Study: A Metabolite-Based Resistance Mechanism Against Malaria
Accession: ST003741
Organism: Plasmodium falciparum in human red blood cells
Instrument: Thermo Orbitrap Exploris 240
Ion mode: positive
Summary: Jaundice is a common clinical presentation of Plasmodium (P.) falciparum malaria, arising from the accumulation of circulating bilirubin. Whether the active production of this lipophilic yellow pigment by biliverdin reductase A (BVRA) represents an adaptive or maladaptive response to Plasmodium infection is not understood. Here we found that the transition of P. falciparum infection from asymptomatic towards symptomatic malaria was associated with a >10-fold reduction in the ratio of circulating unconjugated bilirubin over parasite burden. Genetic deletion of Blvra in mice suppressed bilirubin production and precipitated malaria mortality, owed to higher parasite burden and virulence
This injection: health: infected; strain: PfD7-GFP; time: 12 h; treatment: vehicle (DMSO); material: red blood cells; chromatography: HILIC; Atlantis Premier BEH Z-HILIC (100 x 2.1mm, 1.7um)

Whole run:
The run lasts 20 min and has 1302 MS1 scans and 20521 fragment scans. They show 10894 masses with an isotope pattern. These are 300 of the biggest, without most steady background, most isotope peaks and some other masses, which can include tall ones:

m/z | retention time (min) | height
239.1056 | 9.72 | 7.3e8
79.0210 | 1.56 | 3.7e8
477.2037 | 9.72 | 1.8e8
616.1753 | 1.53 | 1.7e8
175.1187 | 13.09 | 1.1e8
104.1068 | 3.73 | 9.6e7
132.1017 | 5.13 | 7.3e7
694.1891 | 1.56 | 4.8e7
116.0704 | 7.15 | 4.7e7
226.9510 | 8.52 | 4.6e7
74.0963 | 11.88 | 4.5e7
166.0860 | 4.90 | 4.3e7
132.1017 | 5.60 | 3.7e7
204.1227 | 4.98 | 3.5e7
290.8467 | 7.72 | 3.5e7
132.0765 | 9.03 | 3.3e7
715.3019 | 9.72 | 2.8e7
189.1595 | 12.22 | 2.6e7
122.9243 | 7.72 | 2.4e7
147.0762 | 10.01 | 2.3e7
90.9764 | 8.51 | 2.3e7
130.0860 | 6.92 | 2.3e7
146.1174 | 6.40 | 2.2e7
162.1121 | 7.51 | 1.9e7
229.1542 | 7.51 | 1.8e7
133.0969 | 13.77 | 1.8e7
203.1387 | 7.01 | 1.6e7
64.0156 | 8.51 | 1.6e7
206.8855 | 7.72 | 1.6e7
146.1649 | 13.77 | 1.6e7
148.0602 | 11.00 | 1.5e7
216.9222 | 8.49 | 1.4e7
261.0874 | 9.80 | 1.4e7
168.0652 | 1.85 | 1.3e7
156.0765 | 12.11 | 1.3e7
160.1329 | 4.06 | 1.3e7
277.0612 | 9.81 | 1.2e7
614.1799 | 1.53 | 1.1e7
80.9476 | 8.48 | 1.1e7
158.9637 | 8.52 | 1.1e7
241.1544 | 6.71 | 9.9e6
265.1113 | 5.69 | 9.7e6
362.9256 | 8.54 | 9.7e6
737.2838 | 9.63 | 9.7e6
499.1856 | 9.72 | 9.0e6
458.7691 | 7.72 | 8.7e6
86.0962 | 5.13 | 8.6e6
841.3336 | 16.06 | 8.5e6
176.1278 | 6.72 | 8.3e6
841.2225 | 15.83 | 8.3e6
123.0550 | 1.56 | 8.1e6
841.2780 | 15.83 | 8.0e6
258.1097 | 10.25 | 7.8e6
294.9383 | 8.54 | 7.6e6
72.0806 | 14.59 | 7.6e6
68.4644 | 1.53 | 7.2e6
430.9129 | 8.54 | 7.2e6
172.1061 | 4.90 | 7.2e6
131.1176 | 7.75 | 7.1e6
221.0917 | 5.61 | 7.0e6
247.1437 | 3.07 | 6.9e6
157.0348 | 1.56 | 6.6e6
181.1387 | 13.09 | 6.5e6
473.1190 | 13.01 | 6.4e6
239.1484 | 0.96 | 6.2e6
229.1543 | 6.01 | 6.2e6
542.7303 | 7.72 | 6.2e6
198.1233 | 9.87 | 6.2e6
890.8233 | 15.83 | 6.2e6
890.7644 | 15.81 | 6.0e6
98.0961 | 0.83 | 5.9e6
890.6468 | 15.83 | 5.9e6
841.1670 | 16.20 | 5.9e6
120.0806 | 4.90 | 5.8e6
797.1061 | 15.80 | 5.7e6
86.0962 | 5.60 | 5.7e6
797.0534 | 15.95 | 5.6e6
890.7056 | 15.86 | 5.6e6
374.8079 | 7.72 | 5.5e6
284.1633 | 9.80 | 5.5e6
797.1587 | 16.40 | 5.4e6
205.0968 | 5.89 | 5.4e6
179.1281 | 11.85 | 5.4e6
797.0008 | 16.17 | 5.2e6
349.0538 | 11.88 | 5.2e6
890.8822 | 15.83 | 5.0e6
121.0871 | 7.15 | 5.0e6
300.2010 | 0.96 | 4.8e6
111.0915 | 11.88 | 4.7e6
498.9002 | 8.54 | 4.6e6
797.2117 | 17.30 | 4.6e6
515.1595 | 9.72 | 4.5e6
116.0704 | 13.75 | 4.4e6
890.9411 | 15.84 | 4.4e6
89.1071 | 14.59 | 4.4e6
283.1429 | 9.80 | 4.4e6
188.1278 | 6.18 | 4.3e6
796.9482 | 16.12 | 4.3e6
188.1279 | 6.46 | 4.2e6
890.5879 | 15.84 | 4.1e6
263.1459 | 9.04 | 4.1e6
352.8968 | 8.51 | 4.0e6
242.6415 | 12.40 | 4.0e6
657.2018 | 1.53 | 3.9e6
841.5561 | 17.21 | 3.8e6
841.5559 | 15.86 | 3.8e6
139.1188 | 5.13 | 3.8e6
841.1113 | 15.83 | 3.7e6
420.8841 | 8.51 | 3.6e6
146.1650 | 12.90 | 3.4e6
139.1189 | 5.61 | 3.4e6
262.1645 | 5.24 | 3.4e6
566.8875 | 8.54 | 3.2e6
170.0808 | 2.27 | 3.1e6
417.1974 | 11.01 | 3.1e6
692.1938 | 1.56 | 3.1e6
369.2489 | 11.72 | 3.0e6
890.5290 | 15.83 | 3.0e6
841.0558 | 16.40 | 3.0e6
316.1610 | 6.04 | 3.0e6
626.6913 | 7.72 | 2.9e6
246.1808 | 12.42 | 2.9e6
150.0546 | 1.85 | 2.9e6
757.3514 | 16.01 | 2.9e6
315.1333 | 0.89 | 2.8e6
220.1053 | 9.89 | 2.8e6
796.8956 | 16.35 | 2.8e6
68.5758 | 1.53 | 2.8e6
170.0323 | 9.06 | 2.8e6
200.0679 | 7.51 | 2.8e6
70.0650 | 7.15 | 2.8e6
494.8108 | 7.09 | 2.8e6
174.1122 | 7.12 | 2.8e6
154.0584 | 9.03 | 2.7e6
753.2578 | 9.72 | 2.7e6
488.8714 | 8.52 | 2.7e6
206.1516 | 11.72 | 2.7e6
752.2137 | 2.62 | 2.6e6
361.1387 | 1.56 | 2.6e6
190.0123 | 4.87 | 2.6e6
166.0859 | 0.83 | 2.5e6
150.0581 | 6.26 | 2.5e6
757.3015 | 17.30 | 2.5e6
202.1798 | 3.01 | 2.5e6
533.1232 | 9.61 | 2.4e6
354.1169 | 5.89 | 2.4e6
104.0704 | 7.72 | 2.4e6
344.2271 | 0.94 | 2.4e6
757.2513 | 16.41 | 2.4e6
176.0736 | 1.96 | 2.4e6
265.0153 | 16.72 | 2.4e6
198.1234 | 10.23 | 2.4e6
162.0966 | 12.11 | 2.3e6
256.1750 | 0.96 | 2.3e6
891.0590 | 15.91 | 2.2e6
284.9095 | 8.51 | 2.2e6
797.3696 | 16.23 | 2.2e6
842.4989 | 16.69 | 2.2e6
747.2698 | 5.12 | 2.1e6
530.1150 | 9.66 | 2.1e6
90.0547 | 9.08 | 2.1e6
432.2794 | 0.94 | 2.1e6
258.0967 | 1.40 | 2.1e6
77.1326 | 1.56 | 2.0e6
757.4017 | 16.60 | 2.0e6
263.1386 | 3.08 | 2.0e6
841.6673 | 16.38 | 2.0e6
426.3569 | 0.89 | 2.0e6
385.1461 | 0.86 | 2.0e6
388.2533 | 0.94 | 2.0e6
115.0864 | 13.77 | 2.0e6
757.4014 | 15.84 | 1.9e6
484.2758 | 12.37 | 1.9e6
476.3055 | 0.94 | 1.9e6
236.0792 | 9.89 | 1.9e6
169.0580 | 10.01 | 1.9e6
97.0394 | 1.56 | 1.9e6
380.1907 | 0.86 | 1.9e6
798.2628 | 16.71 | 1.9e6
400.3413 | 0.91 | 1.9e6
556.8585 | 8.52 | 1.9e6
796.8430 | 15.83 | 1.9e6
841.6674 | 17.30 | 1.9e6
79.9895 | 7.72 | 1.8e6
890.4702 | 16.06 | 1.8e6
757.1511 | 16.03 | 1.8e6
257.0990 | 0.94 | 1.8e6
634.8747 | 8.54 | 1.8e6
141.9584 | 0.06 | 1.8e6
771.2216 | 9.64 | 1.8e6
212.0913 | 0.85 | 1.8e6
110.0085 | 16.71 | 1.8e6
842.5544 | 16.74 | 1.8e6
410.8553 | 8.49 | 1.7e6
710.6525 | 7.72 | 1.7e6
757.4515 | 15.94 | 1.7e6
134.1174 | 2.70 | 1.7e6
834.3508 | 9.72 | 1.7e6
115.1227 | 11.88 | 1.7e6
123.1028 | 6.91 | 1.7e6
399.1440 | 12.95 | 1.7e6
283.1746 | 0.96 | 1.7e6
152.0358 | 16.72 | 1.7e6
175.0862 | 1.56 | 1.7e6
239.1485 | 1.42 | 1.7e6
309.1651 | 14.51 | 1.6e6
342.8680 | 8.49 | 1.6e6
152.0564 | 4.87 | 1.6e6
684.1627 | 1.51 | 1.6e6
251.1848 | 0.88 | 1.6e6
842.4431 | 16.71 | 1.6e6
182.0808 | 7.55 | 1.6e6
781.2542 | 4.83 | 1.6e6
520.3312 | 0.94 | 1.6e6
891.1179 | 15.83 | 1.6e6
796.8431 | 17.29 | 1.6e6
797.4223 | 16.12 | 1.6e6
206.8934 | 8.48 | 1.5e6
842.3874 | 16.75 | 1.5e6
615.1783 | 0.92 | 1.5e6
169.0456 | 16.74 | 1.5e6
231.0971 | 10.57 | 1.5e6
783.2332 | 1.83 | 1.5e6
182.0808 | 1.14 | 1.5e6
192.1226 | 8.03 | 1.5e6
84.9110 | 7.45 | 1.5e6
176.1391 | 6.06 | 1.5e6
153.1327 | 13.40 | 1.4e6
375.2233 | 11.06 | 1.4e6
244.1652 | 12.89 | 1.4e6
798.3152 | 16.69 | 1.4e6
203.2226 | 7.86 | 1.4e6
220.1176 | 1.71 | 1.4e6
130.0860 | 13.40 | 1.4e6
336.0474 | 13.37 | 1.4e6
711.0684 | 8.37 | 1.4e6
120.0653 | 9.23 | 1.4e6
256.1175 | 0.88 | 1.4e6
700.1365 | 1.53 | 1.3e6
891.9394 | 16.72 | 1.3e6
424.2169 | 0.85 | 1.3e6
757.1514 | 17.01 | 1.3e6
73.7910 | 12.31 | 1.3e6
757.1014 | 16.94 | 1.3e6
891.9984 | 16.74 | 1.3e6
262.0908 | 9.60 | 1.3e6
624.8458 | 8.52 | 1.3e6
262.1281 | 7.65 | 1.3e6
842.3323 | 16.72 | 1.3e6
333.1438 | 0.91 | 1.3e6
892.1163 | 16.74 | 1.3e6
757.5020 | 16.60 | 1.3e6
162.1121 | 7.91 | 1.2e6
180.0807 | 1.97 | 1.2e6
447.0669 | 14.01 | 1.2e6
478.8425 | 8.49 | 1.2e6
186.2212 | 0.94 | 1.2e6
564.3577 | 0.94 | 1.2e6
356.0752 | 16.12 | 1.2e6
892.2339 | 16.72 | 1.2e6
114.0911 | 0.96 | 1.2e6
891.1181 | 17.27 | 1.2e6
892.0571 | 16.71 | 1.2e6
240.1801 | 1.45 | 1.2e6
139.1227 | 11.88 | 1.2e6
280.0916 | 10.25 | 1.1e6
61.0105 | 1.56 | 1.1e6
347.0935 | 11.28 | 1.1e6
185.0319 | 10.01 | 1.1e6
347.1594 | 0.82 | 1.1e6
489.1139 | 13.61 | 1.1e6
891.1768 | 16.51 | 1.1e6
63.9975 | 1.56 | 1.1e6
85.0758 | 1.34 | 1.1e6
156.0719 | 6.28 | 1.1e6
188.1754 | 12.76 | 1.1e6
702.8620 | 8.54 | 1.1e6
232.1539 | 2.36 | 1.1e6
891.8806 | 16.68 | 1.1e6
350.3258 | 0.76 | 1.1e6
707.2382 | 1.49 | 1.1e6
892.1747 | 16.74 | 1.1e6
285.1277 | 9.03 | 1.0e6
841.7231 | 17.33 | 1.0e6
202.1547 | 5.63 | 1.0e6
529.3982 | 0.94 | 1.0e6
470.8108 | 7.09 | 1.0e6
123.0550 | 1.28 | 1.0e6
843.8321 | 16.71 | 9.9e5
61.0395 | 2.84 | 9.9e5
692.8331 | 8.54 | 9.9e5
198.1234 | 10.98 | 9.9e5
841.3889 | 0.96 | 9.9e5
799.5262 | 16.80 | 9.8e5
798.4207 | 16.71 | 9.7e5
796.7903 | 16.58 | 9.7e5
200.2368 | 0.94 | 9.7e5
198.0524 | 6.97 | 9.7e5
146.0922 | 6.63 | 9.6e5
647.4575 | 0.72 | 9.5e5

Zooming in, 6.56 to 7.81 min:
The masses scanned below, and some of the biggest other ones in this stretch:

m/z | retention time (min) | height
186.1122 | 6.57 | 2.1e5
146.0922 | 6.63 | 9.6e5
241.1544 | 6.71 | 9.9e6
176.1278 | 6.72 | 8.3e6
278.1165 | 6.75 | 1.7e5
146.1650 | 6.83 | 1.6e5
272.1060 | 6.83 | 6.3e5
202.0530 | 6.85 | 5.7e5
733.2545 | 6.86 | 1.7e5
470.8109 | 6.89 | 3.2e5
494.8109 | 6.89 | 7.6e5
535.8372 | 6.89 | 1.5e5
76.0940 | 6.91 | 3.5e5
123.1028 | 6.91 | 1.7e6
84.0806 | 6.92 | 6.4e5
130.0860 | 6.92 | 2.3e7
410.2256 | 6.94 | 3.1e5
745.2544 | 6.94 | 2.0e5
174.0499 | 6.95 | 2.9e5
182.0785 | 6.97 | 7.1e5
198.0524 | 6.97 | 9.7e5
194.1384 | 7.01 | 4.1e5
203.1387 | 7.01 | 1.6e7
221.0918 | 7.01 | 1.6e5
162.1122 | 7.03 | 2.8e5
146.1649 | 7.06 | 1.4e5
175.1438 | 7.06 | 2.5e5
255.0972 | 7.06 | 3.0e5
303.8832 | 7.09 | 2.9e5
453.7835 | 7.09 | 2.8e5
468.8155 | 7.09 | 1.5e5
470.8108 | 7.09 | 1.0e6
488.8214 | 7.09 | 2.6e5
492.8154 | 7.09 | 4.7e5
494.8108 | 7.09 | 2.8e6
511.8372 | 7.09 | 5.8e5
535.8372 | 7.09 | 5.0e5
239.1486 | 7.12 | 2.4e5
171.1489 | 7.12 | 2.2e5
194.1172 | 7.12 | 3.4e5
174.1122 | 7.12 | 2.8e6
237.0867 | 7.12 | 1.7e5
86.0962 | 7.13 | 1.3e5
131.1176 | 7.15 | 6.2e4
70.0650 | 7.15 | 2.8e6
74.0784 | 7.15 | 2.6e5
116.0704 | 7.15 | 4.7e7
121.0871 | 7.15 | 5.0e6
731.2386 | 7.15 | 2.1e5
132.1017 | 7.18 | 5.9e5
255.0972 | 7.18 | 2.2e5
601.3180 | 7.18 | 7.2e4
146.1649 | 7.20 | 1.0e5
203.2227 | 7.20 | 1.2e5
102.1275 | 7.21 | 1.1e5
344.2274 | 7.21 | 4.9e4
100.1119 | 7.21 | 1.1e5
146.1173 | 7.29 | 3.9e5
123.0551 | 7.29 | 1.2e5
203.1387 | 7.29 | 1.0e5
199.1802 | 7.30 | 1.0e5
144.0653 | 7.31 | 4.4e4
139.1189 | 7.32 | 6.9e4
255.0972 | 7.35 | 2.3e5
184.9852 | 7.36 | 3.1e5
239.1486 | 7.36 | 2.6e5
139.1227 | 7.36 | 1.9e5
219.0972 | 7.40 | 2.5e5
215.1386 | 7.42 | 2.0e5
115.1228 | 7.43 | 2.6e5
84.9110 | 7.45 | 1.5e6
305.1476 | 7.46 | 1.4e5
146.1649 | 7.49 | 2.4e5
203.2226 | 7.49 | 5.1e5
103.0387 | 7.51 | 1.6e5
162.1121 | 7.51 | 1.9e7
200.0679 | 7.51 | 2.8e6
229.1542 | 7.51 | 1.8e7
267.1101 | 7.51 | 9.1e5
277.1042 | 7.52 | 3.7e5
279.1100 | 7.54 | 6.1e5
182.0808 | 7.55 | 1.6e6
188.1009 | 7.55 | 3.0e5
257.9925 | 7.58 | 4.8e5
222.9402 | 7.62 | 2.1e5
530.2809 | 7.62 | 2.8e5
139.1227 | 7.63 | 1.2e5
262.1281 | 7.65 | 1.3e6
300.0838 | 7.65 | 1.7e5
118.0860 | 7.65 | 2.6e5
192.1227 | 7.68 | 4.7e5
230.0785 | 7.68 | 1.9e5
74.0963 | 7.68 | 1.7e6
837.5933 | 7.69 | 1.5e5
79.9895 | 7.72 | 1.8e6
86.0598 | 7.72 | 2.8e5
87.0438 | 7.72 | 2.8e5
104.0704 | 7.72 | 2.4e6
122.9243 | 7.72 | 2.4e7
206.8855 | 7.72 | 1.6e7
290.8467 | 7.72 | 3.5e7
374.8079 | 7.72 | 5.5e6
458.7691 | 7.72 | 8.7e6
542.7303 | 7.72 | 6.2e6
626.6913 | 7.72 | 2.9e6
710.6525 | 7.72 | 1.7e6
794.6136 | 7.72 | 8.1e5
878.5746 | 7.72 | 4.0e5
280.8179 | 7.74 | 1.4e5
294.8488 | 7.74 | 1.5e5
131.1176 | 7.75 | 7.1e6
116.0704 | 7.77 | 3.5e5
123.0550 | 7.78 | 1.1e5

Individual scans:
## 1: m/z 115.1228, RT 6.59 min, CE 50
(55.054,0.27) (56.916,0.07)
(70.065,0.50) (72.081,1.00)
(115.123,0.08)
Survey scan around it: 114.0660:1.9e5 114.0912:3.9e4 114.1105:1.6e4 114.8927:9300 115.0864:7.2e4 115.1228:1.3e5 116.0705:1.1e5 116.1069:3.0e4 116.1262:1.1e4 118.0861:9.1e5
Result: Ion C6H15N2+, likely [M+H]+ of C6H14N2; structure open.
Candidates for C6H14N2 [M+H]+, with the chance of each:
  2,4,5-trimethylimidazolidine, CC1NC(C)C(C)N1 (5%)
  2-methyl-1,3-diazepane, CC1NCCCCN1 (4%)
  N'-ethenylbutane-1,4-diamine, C=CNCCCCN (4%)
  2-(aziridin-1-yl)-2-methylpropan-1-amine, CC(C)(CN)N1CC1 (3%)
  none of these (84%)
Assigned peaks:
  115.123: precursor
  72.081: C4H10N+ (C2H5N lost)
  70.065: C4H8N+ (C2H7N lost)
  55.054: C4H7+ (C2H8N2 lost)

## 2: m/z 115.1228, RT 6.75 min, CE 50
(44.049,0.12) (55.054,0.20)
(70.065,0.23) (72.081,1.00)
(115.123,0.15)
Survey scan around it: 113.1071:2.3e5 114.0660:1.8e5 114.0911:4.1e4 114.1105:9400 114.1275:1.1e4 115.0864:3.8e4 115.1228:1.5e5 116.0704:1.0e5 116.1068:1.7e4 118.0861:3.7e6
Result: Ion C6H15N2+, likely [M+H]+ of C6H14N2; structure open.
Candidates for C6H14N2 [M+H]+, with the chance of each:
  2,4,5-trimethylimidazolidine, CC1NC(C)C(C)N1 (5%)
  2-methyl-1,3-diazepane, CC1NCCCCN1 (4%)
  N'-ethenylbutane-1,4-diamine, C=CNCCCCN (4%)
  2-(aziridin-1-yl)-2-methylpropan-1-amine, CC(C)(CN)N1CC1 (3%)
  none of these (84%)
Assigned peaks:
  115.123: precursor
  72.081: C4H10N+ (C2H5N lost)
  70.065: C4H8N+ (C2H7N lost)
  55.054: C4H7+ (C2H8N2 lost)
  44.049: C2H6N+ (C4H9N lost)

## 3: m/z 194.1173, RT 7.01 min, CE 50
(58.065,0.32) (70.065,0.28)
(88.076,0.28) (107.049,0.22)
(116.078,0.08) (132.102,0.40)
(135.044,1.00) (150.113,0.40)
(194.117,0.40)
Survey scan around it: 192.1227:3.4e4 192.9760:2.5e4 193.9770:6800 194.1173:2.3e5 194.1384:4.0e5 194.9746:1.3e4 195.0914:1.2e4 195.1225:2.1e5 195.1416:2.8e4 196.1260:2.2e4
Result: Losses from the precursor: C3H9N to 135.044. Low-mass fragments fit 132.102 C6H14NO2+, 107.049 C7H7O+, 88.076 C4H10NO+, 70.065 C4H8N+, 58.065 C3H8N+. Commonly read as 70.065 (proline immonium), though other structures fit. Formula: undetermined. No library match. The spectrum may be mixed.

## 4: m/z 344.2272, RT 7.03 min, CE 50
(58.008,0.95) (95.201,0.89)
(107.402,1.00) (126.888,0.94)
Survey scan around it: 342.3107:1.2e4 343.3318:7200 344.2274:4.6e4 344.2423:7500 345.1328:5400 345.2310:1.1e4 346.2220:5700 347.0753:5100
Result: Tentative composition C14H34NO8+. This scan alone may not settle the call. Much of the strong signal is not assigned to this ion.

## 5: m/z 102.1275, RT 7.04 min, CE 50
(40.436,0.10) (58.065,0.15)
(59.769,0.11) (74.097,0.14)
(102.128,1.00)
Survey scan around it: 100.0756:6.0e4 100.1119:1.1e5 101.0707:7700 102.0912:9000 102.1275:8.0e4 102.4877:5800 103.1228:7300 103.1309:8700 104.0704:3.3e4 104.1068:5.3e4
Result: Ion C6H16N+, likely [M+H]+ of C6H15N; structure open.
Candidates for C6H15N [M+H]+, with the chance of each:
  Triethylamine, CCN(CC)CC (49%)
  none of these (51%)
Assigned peaks:
  102.128: precursor
  74.097: C4H12N+ (C2H4 lost)
  58.065: C3H8N+ (C3H8 lost)

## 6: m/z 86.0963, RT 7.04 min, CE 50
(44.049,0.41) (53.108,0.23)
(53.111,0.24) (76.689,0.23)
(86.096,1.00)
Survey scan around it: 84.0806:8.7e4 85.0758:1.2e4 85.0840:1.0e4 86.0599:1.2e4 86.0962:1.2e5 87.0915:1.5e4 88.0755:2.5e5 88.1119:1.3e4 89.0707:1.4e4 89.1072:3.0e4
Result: Composition C5H12N+; not identified further. This scan alone may not settle the call.

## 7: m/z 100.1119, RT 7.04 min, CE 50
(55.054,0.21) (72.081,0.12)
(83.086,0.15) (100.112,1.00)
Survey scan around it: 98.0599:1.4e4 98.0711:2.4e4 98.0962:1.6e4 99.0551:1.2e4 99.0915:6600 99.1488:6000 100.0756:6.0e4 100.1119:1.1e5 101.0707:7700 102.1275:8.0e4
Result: Ion C6H14N+, likely [M+H]+ of C6H13N; structure open.
Candidates for C6H13N [M+H]+, with the chance of each:
  Cyclohexylamine, NC1CCCCC1 (12%)
  2,2,3,3-tetramethylaziridine, CC1(C)NC1(C)C (4%)
  none of these (84%)
Assigned peaks:
  100.112: precursor
  83.086: C6H11+ (NH3 lost)
  72.081: C4H10N+ (C2H4 lost)
  55.054: C4H7+ (C2H7N lost)

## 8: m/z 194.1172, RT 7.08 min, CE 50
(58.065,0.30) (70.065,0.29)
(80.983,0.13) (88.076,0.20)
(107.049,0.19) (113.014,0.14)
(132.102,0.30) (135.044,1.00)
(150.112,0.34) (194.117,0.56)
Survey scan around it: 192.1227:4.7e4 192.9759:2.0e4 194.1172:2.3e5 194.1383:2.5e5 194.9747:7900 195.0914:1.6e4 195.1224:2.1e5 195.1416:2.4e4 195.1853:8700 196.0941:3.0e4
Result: Losses from the precursor: C3H9N to 135.044. Low-mass fragments fit 107.049 C7H7O+, 88.076 C4H10NO+, 70.065 C4H8N+, 58.065 C3H8N+. Commonly read as 70.065 (proline immonium), though other structures fit. Formula: undetermined. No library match. The spectrum may be mixed.

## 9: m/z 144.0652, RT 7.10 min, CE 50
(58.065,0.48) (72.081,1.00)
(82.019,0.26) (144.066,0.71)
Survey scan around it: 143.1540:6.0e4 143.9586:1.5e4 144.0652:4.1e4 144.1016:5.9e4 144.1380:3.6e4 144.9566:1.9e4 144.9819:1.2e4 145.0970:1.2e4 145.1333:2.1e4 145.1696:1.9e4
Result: Ion C6H10NO3+, likely [M+H]+ of C6H9NO3; structure open. The spectrum may be mixed.
Candidates for C6H9NO3 [M+H]+, with the chance of each:
  Trimethadione, CN1C(=O)OC(C)(C)C1=O (48%)
  CN1CC2OC(=O)OC2C1 (3%)
  none of these (49%)
Assigned peaks:
  144.066: precursor
  72.081: C4H10N+ (C2O3 lost)
  58.065: C3H8N+ (C3H2O3 lost)

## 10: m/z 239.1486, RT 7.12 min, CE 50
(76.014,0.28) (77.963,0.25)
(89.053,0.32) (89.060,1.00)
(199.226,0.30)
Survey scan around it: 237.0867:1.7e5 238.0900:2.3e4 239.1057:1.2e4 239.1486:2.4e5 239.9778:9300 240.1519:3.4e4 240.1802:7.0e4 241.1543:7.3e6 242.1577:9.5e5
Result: Ion C10H23O6+, likely [M+H]+ of C10H22O6; structure open.

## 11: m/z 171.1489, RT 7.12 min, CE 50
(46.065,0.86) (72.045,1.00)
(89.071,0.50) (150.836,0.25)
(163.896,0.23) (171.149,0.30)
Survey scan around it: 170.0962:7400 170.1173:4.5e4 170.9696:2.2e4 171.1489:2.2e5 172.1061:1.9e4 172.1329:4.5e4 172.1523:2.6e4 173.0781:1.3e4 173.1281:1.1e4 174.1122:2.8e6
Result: Ion C9H19N2O+, likely [M+H]+ of C9H18N2O; structure open.
Candidates for C9H18N2O [M+H]+, with the chance of each:
  3-Cyclohexyl-1,1-dimethylurea, CN(C)C(=O)NC1CCCCC1 (16%)
  none of these (84%)
Assigned peaks:
  171.149: precursor
  89.071: C3H9N2O+ (C6H10 lost)
  72.045: C3H6NO+ (C6H13N lost)
  46.065: C2H8N+

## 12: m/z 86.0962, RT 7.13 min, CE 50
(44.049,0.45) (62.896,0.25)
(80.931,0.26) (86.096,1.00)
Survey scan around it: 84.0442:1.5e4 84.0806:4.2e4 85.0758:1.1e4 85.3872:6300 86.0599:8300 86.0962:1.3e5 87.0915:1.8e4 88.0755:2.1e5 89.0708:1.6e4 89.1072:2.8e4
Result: Composition C5H12N+; not identified further. May be an in-source fragment.

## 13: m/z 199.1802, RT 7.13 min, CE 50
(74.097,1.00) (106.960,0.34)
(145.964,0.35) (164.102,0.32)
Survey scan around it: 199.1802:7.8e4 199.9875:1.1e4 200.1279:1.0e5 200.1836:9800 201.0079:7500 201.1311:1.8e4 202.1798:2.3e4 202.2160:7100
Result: Tentative composition C11H23N2O+. Much of the strong signal is not assigned to this ion.

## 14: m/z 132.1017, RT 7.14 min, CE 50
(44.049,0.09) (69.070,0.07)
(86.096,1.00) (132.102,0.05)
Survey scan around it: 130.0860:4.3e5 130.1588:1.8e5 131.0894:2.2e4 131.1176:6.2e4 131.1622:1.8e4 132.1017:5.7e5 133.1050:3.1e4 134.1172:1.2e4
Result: [M+H]+ of C6H13NO2; probably Leucine, CC(C)CC(N)C(=O)O or a near isomer. Class: Carboxylic acids and derivatives.
Candidates for C6H13NO2 [M+H]+, with the chance of each:
  Leucine, CC(C)CC(N)C(=O)O (41%)
  none of these (59%)
Assigned peaks:
  132.102: precursor
  86.096: C5H12N+ (CH2O2 lost)
  69.070: C5H9+ (CH5NO2 lost)
  44.049: C2H6N+ (C4H8O2 lost)

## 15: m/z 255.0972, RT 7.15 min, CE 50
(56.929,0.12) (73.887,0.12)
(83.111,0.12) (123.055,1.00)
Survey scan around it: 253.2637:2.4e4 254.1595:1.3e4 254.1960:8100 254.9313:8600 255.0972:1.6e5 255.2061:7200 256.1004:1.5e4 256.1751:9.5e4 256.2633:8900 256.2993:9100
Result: Tentative composition C11H15N2O5+.
Assigned peaks:
  123.055: C6H7N2O+

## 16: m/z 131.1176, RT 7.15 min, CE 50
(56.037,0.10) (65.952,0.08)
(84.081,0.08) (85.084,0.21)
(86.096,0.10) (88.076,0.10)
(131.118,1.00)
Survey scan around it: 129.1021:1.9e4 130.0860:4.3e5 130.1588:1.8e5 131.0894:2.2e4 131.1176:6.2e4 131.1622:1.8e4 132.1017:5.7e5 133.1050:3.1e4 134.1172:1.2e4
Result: Tentative composition C6H15N2O+.
Candidates for C6H14N2O [M+H]+, with the chance of each:
  isoleucinamide, CCC(C)C(N)C(N)=O (15%)
  2-(dimethylamino)butanamide, CCC(C(N)=O)N(C)C (5%)
  (piperidin-1-ylamino)methanol, OCNN1CCCCC1 (4%)
  none of these (76%)
Assigned peaks:
  131.118: precursor
  88.076: C4H10NO+ (C2H5N lost)
  86.096: C5H12N+ (CH3NO lost)
  84.081: C5H10N+ (CH5NO lost)

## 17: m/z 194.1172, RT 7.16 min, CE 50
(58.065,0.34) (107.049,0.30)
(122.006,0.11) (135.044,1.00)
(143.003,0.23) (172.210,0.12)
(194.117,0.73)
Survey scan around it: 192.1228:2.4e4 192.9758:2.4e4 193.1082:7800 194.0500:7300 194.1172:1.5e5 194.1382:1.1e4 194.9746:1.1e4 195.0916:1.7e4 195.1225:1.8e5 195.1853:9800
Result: Losses from the precursor: C3H9N to 135.044. Low-mass fragments fit 107.049 C7H7O+, 58.065 C3H8N+. Formula: undetermined. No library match.

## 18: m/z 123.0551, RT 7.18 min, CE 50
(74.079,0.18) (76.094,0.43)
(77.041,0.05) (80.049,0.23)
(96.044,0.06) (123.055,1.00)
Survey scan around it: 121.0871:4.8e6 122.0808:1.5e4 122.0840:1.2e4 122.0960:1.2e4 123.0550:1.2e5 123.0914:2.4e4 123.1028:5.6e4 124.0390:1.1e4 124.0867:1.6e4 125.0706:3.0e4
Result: Tentative composition C6H7N2O+. May be an in-source fragment.

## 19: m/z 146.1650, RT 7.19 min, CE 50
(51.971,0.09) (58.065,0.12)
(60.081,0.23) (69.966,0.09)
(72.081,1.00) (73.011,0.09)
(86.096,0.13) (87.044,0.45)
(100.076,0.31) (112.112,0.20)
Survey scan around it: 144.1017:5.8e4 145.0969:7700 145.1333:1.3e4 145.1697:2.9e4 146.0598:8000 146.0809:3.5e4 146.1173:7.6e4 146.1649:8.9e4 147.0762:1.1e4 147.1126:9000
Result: [M+H]+ of C7H19N3, probably spermidine, NCCCCNCCCN. Class: Organonitrogen compounds. The spectrum may be mixed.
Candidates for C7H19N3 [M+H]+, with the chance of each:
  spermidine, NCCCCNCCCN (90%)
  none of these (10%)
Assigned peaks:
  86.096: C5H12N+ (C2H8N2 lost)
  72.081: C4H10N+ (piece *CCCCN)
  60.081: C3H10N+ (C4H10N2 lost)
  58.065: C3H8N+ (C4H12N2 lost)

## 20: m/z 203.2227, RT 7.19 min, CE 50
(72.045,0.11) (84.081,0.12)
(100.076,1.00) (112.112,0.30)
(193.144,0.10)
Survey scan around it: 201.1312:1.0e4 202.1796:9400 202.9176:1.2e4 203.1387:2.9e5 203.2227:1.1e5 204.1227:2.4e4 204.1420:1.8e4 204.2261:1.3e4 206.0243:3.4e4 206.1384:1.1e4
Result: Composition C10H27N4+; not identified further. The spectrum may be mixed.

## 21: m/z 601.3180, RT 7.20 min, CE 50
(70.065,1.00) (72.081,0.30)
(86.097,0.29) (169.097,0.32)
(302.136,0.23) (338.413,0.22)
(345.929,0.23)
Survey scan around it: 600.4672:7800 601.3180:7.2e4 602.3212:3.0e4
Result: Ion C26H45N6O10+, likely [M+H]+ of C26H44N6O10; structure open.
Assigned peaks:
  302.136: C14H22O7+•
  169.097: C8H13N2O2+
  86.097: C5H12N+
  72.081: C4H10N+
  70.065: C4H8N+

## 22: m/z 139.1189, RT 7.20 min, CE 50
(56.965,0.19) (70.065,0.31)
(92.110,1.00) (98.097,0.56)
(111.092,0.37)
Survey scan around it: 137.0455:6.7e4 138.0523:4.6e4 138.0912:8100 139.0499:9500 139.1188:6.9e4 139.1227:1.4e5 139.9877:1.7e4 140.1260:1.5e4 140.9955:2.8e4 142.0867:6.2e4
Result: Formula: undetermined. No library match. The spectrum may be mixed.

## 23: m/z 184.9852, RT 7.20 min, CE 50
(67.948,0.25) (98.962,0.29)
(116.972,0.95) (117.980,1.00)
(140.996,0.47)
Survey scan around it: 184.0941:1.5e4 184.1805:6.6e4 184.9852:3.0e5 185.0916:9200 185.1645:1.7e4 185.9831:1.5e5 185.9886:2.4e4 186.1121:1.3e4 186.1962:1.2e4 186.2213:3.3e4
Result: Reads as inorganic or metal-containing ion.

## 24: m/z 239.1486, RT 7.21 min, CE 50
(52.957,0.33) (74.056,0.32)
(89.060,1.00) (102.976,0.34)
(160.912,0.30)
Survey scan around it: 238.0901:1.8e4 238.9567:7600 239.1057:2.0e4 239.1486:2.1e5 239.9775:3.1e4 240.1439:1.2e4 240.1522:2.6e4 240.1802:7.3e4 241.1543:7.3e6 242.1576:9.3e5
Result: Tentative composition C10H23O6+.

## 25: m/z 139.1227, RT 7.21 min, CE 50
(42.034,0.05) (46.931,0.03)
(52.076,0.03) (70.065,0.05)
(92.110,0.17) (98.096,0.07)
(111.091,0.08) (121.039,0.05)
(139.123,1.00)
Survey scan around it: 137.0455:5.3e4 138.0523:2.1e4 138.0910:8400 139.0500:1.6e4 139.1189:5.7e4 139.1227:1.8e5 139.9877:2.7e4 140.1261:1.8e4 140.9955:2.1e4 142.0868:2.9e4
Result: Composition C8H15N2+; not identified further.

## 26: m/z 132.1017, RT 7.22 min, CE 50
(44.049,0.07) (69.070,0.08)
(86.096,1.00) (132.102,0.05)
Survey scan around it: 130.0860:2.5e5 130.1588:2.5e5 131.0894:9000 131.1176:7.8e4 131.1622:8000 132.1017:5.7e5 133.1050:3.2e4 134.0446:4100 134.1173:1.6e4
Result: Tentative: Leucine (C6H13NO2, [M+H]+), CC(C)CC(N)C(=O)O, or a close isomer. The isomer Norleucine (CCCCC(N)C(=O)O) fits about as well.
Assigned peaks:
  132.102: precursor
  86.096: C5H12N+ (CH2O2 lost)
  69.070: C5H9+ (CH5NO2 lost)
  44.049: C2H6N+ (C4H8O2 lost)

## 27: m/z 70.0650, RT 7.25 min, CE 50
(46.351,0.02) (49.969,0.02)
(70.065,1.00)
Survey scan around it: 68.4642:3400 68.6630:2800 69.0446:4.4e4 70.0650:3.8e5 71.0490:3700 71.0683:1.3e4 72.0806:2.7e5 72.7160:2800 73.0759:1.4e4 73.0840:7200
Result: Composition C4H8N+; not identified further. This scan alone may not settle the call.

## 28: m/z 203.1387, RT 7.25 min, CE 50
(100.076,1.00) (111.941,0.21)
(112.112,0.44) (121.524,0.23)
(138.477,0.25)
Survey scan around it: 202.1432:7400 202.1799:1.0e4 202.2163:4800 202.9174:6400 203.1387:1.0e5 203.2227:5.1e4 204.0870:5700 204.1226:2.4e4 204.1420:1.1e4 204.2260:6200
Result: Composition C9H19N2O3+; not identified further.
Assigned peaks:
  112.112: C7H14N+ (C2H5NO3 lost)
  100.076: C5H10NO+

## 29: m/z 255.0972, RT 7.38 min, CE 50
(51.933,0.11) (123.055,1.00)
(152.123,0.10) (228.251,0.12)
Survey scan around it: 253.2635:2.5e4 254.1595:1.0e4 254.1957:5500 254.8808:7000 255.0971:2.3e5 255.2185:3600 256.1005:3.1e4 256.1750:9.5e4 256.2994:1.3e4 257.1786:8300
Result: Composition C11H15N2O5+; not identified further.
Assigned peaks:
  123.055: C6H7N2O+

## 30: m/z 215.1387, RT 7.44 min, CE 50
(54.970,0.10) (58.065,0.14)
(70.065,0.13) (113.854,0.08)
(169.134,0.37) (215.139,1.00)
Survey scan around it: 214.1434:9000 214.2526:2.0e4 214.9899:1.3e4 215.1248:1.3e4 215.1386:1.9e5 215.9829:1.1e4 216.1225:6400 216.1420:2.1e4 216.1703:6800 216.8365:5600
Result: Composition C10H19N2O3+; not identified further. Class: Carboxylic acids and derivatives.
Assigned peaks:
  215.139: precursor
  169.134: C9H17N2O+ (CH2O2 lost)
  70.065: C4H8N+
  58.065: C3H8N+

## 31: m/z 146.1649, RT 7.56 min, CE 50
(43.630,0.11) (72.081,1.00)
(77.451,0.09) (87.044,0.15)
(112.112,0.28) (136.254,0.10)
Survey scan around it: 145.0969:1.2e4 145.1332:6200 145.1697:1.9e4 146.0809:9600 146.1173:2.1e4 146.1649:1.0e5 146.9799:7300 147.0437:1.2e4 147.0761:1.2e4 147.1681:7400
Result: Ion C7H20N3+, likely [M+H]+ of C7H19N3; structure open.
Assigned peaks:
  72.081: C4H10N+ (C3H10N2 lost)

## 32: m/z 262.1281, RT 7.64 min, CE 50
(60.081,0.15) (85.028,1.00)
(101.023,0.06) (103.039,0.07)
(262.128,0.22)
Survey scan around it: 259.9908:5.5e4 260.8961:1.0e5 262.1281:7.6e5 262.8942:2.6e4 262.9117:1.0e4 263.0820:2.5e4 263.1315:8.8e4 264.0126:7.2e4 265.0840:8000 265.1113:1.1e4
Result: [M+H]+ of CAR 4:1;O2, C11H19NO6; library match, given at the level the spectrum supports.
Assigned peaks:
  262.128: precursor
  103.039: C4H7O3+
  101.023: C4H5O3+
  85.028: C4H5O2+
  60.081: C3H10N+

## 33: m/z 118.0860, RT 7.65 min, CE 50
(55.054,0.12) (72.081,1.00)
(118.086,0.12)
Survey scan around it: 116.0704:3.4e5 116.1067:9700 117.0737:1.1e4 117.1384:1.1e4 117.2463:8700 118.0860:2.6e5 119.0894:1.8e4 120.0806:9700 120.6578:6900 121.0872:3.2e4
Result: Composition C5H12NO2+; not identified further.
Assigned peaks:
  118.086: precursor
  72.081: C4H10N+ (CH2O2 lost)
  55.054: C4H7+ (CH5NO2 lost)

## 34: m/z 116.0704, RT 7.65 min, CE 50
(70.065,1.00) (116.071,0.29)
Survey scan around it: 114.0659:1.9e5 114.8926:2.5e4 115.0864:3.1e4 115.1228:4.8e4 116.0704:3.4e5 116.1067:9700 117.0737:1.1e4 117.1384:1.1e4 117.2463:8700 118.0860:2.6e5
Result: Best structure, with high confidence: Proline, O=C(O)C1CCCN1 (C5H9NO2, [M+H]+). Class: Carboxylic acids and derivatives.
Candidates for C5H9NO2 [M+H]+, with the chance of each:
  Proline, O=C(O)C1CCCN1 (96%)
  none of these (4%)
Assigned peaks:
  116.071: precursor
  70.065: C4H8N+ pyrrolinium (proline/pyrrolidine immonium)

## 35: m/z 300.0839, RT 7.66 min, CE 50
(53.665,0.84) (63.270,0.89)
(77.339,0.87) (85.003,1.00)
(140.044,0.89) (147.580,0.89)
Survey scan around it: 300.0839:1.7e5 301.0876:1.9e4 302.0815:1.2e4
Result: Comes out with scan 32, and together they fit one molecule, C11H19NO6, as [M+H]+ there and [M+K]+ here. That would make the ion C11H19KNO6+.

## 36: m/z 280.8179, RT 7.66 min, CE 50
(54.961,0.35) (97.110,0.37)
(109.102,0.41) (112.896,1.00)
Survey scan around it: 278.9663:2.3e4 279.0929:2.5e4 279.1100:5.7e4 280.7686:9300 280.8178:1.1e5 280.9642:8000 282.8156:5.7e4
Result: Reads as inorganic or metal-containing ion. This scan alone may not settle the call.

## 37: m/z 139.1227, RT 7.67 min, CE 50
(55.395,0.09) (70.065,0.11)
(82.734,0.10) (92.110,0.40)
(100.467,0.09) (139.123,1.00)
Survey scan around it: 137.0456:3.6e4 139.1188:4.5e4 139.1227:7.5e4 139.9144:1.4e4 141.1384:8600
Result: Composition C8H15N2+; not identified further. This scan alone may not settle the call.

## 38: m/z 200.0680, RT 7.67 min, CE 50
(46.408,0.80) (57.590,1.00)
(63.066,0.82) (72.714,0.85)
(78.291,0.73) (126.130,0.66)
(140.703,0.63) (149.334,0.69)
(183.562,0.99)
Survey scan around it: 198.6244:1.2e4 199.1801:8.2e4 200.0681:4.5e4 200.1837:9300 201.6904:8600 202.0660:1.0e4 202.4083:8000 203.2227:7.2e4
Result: Tentative composition C7H15KNO3+. Another ion of the same compound would help confirm this. Much of the strong signal is not assigned to this ion.

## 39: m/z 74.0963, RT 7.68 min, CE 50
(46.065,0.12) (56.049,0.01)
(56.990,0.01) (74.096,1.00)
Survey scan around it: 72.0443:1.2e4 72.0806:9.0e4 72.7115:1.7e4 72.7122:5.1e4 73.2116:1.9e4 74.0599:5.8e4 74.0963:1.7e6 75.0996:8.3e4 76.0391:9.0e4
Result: Composition C4H12N+; not identified further.
Assigned peaks:
  74.096: precursor
  46.065: C2H8N+ (C2H4 lost)

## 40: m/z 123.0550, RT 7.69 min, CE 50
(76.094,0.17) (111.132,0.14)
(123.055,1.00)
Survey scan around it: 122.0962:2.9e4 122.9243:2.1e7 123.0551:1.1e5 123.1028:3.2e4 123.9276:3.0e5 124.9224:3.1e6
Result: Composition C6H7N2O+; not identified further. This scan alone may not settle the call. The spectrum may be mixed.

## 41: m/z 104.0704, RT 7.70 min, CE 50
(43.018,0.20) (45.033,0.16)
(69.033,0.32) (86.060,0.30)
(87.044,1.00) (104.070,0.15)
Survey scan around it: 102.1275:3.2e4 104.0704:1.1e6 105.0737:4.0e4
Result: Level 2: gamma-Aminobutyric acid | C4H9NO2 | [M+H]+ | NCCCC(=O)O.
Assigned peaks:
  104.070: precursor
  87.044: C4H7O2+ (NH3 lost)
  86.060: C4H8NO+ (H2O lost)
  69.033: C4H5O+ (H2O + NH3 lost)
  45.033: C2H5O+ (C2H5NO lost)
  43.018: C2H3O+ (C2H7NO lost)

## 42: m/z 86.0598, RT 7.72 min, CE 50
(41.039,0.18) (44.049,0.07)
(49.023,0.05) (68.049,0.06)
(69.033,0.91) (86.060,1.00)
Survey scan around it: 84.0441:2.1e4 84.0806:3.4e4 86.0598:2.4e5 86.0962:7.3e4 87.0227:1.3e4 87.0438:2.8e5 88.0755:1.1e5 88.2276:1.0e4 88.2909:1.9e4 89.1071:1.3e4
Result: Elutes with scan 41, and the two masses fit one molecule, C4H9NO2, as [M+H]+ there and [M+H-H2O]+ here. That would make the ion C4H8NO+.
Assigned peaks:
  86.060: precursor
  69.033: C4H5O+ (NH3 lost)
  68.049: C4H6N+ (H2O lost)
  44.049: C2H6N+ (C2H2O lost)
  41.039: C3H5+ (CH3NO lost)

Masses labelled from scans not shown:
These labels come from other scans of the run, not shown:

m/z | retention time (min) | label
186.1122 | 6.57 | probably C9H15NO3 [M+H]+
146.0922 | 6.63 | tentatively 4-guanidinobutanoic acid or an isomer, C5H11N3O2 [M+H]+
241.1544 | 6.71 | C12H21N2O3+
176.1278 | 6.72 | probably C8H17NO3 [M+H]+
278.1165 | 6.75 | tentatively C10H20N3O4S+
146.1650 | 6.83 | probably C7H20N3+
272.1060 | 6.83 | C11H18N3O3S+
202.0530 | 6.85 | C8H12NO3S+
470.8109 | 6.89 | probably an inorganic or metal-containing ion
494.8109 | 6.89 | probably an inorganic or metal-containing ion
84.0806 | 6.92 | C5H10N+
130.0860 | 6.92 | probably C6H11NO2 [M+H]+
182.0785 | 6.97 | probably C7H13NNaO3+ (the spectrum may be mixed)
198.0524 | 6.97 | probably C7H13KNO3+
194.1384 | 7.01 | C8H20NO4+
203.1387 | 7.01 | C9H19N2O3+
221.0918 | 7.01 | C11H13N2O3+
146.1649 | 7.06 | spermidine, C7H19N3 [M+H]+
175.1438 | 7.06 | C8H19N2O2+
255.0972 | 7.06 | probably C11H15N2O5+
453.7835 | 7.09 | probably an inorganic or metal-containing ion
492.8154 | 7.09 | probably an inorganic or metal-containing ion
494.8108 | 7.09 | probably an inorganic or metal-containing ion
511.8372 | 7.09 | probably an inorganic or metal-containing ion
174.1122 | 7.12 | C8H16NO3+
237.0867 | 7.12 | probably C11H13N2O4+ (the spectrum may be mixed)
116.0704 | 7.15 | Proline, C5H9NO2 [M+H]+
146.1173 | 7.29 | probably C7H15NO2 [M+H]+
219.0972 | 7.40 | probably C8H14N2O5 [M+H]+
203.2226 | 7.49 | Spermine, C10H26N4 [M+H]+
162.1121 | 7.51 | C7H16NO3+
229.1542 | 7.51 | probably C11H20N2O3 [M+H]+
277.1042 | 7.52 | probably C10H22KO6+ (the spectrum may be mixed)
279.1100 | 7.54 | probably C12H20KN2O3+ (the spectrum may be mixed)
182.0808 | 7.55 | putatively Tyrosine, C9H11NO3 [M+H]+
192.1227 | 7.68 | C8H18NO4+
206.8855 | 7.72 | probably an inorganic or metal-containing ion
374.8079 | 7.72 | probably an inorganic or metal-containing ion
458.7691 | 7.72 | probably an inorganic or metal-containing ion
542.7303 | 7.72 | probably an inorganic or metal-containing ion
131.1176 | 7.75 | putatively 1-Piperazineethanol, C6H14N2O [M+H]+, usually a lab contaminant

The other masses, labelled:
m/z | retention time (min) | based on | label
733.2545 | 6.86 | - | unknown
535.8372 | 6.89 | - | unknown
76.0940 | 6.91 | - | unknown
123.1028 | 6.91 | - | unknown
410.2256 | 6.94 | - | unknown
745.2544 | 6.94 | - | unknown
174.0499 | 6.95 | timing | probably [M+2Na-H]+ of the molecule that gives 130.0860 (C6H11NO2)
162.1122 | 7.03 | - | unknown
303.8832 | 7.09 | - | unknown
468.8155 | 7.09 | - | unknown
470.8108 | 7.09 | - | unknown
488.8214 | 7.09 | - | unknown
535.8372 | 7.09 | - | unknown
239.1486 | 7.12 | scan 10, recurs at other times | probably C10H22O6 [M+H]+ (perhaps background, or a peak's tail)
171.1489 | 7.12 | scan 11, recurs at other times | probably C9H18N2O [M+H]+ (perhaps background, or a peak's tail)
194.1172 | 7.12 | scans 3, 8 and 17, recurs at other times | unknown (perhaps background, or a peak's tail)
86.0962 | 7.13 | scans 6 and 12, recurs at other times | probably C5H12N+ (perhaps background, or a peak's tail)
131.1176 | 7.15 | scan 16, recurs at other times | tentatively C6H15N2O+ (perhaps background, or a peak's tail)
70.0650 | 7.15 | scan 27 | probably C4H8N+
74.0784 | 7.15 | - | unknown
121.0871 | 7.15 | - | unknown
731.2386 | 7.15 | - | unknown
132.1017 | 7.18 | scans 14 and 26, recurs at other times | likely Leucine or an isomer, C6H13NO2 [M+H]+ (perhaps background, or a peak's tail)
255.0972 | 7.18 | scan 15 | tentatively C11H15N2O5+
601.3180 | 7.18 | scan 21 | probably C26H44N6O10 [M+H]+
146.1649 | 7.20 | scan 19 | likely spermidine, C7H19N3 [M+H]+ (the spectrum may be mixed)
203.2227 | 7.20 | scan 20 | probably C10H27N4+ (the spectrum may be mixed)
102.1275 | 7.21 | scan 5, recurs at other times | probably C6H15N [M+H]+ (perhaps background, or a peak's tail)
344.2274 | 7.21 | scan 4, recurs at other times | tentatively C14H34NO8+ (the spectrum may be mixed) (perhaps background, or a peak's tail)
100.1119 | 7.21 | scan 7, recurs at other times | probably C6H13N [M+H]+ (perhaps background, or a peak's tail)
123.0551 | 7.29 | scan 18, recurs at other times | tentatively C6H7N2O+ (perhaps background, or a peak's tail)
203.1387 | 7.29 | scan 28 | C9H19N2O3+
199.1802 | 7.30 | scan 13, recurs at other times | tentatively C11H23N2O+ (the spectrum may be mixed) (perhaps background, or a peak's tail)
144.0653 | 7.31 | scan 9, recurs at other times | probably C6H9NO3 [M+H]+ (the spectrum may be mixed) (perhaps background, or a peak's tail)
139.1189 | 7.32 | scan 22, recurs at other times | unknown (perhaps background, or a peak's tail)
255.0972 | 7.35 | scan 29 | C11H15N2O5+
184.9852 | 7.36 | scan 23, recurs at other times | probably an inorganic or metal-containing ion (perhaps background, or a peak's tail)
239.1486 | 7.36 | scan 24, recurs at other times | tentatively C10H23O6+ (perhaps background, or a peak's tail)
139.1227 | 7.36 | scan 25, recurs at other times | probably C8H15N2+ (perhaps background, or a peak's tail)
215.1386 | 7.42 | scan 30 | C10H19N2O3+
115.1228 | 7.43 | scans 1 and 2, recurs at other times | probably C6H14N2 [M+H]+ (perhaps background, or a peak's tail)
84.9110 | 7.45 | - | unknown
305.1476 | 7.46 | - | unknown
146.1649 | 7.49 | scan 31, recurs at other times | probably C7H19N3 [M+H]+ (perhaps background, or a peak's tail)
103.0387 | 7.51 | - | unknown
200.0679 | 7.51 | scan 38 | tentatively C7H15KNO3+ (the spectrum may be mixed)
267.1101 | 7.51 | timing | probably [M+K]+ of the molecule that gives 229.1542 (C11H20N2O3)
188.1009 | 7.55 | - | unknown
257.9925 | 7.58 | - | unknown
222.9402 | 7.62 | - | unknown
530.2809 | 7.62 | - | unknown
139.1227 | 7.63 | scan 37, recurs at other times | probably C8H15N2+ (perhaps background, or a peak's tail)
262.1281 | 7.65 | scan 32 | putatively CAR 4:1;O2, C11H19NO6 [M+H]+
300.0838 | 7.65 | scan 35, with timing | probably [M+K]+ of the molecule that gives 262.1281 (putatively CAR 4:1;O2)
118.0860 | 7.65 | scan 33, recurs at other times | C5H12NO2+ (perhaps background, or a peak's tail)
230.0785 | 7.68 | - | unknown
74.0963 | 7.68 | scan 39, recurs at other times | C4H12N+ (perhaps background, or a peak's tail)
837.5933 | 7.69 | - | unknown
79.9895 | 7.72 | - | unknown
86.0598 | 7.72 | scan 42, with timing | probably [M+H-H2O]+ of the molecule that gives 104.0704 (putatively gamma-Aminobutyric acid)
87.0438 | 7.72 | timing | probably [M+H-NH3]+ of the molecule that gives 104.0704 (putatively gamma-Aminobutyric acid)
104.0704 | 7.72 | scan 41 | putatively gamma-Aminobutyric acid, C4H9NO2 [M+H]+
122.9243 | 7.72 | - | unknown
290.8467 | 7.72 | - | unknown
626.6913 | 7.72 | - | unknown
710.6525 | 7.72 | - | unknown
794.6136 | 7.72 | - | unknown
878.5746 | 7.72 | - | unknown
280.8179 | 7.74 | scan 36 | probably an inorganic or metal-containing ion
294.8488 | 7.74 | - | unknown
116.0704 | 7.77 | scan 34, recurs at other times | Proline, C5H9NO2 [M+H]+ (perhaps background, or a peak's tail)
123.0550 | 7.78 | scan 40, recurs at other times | probably C6H7N2O+ (the spectrum may be mixed) (perhaps background, or a peak's tail)

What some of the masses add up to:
- At 6.92 min, 2 masses probably come from one molecule, C6H11NO2: 130.0860 [M+H]+ and 174.0499 [M+2Na-H]+.
- At 7.51 min, 2 masses probably come from one molecule, C11H20N2O3: 229.1542 [M+H]+ and 267.1101 [M+K]+.
- At 7.65 min, 2 masses probably come from one molecule, putatively CAR 4:1;O2 (C11H19NO6): 262.1281 [M+H]+ and 300.0838 [M+K]+.
- At 7.72 min, 3 masses probably come from one molecule, putatively gamma-Aminobutyric acid (C4H9NO2): 104.0704 [M+H]+, 86.0598 [M+H-H2O]+ and 87.0438 [M+H-NH3]+.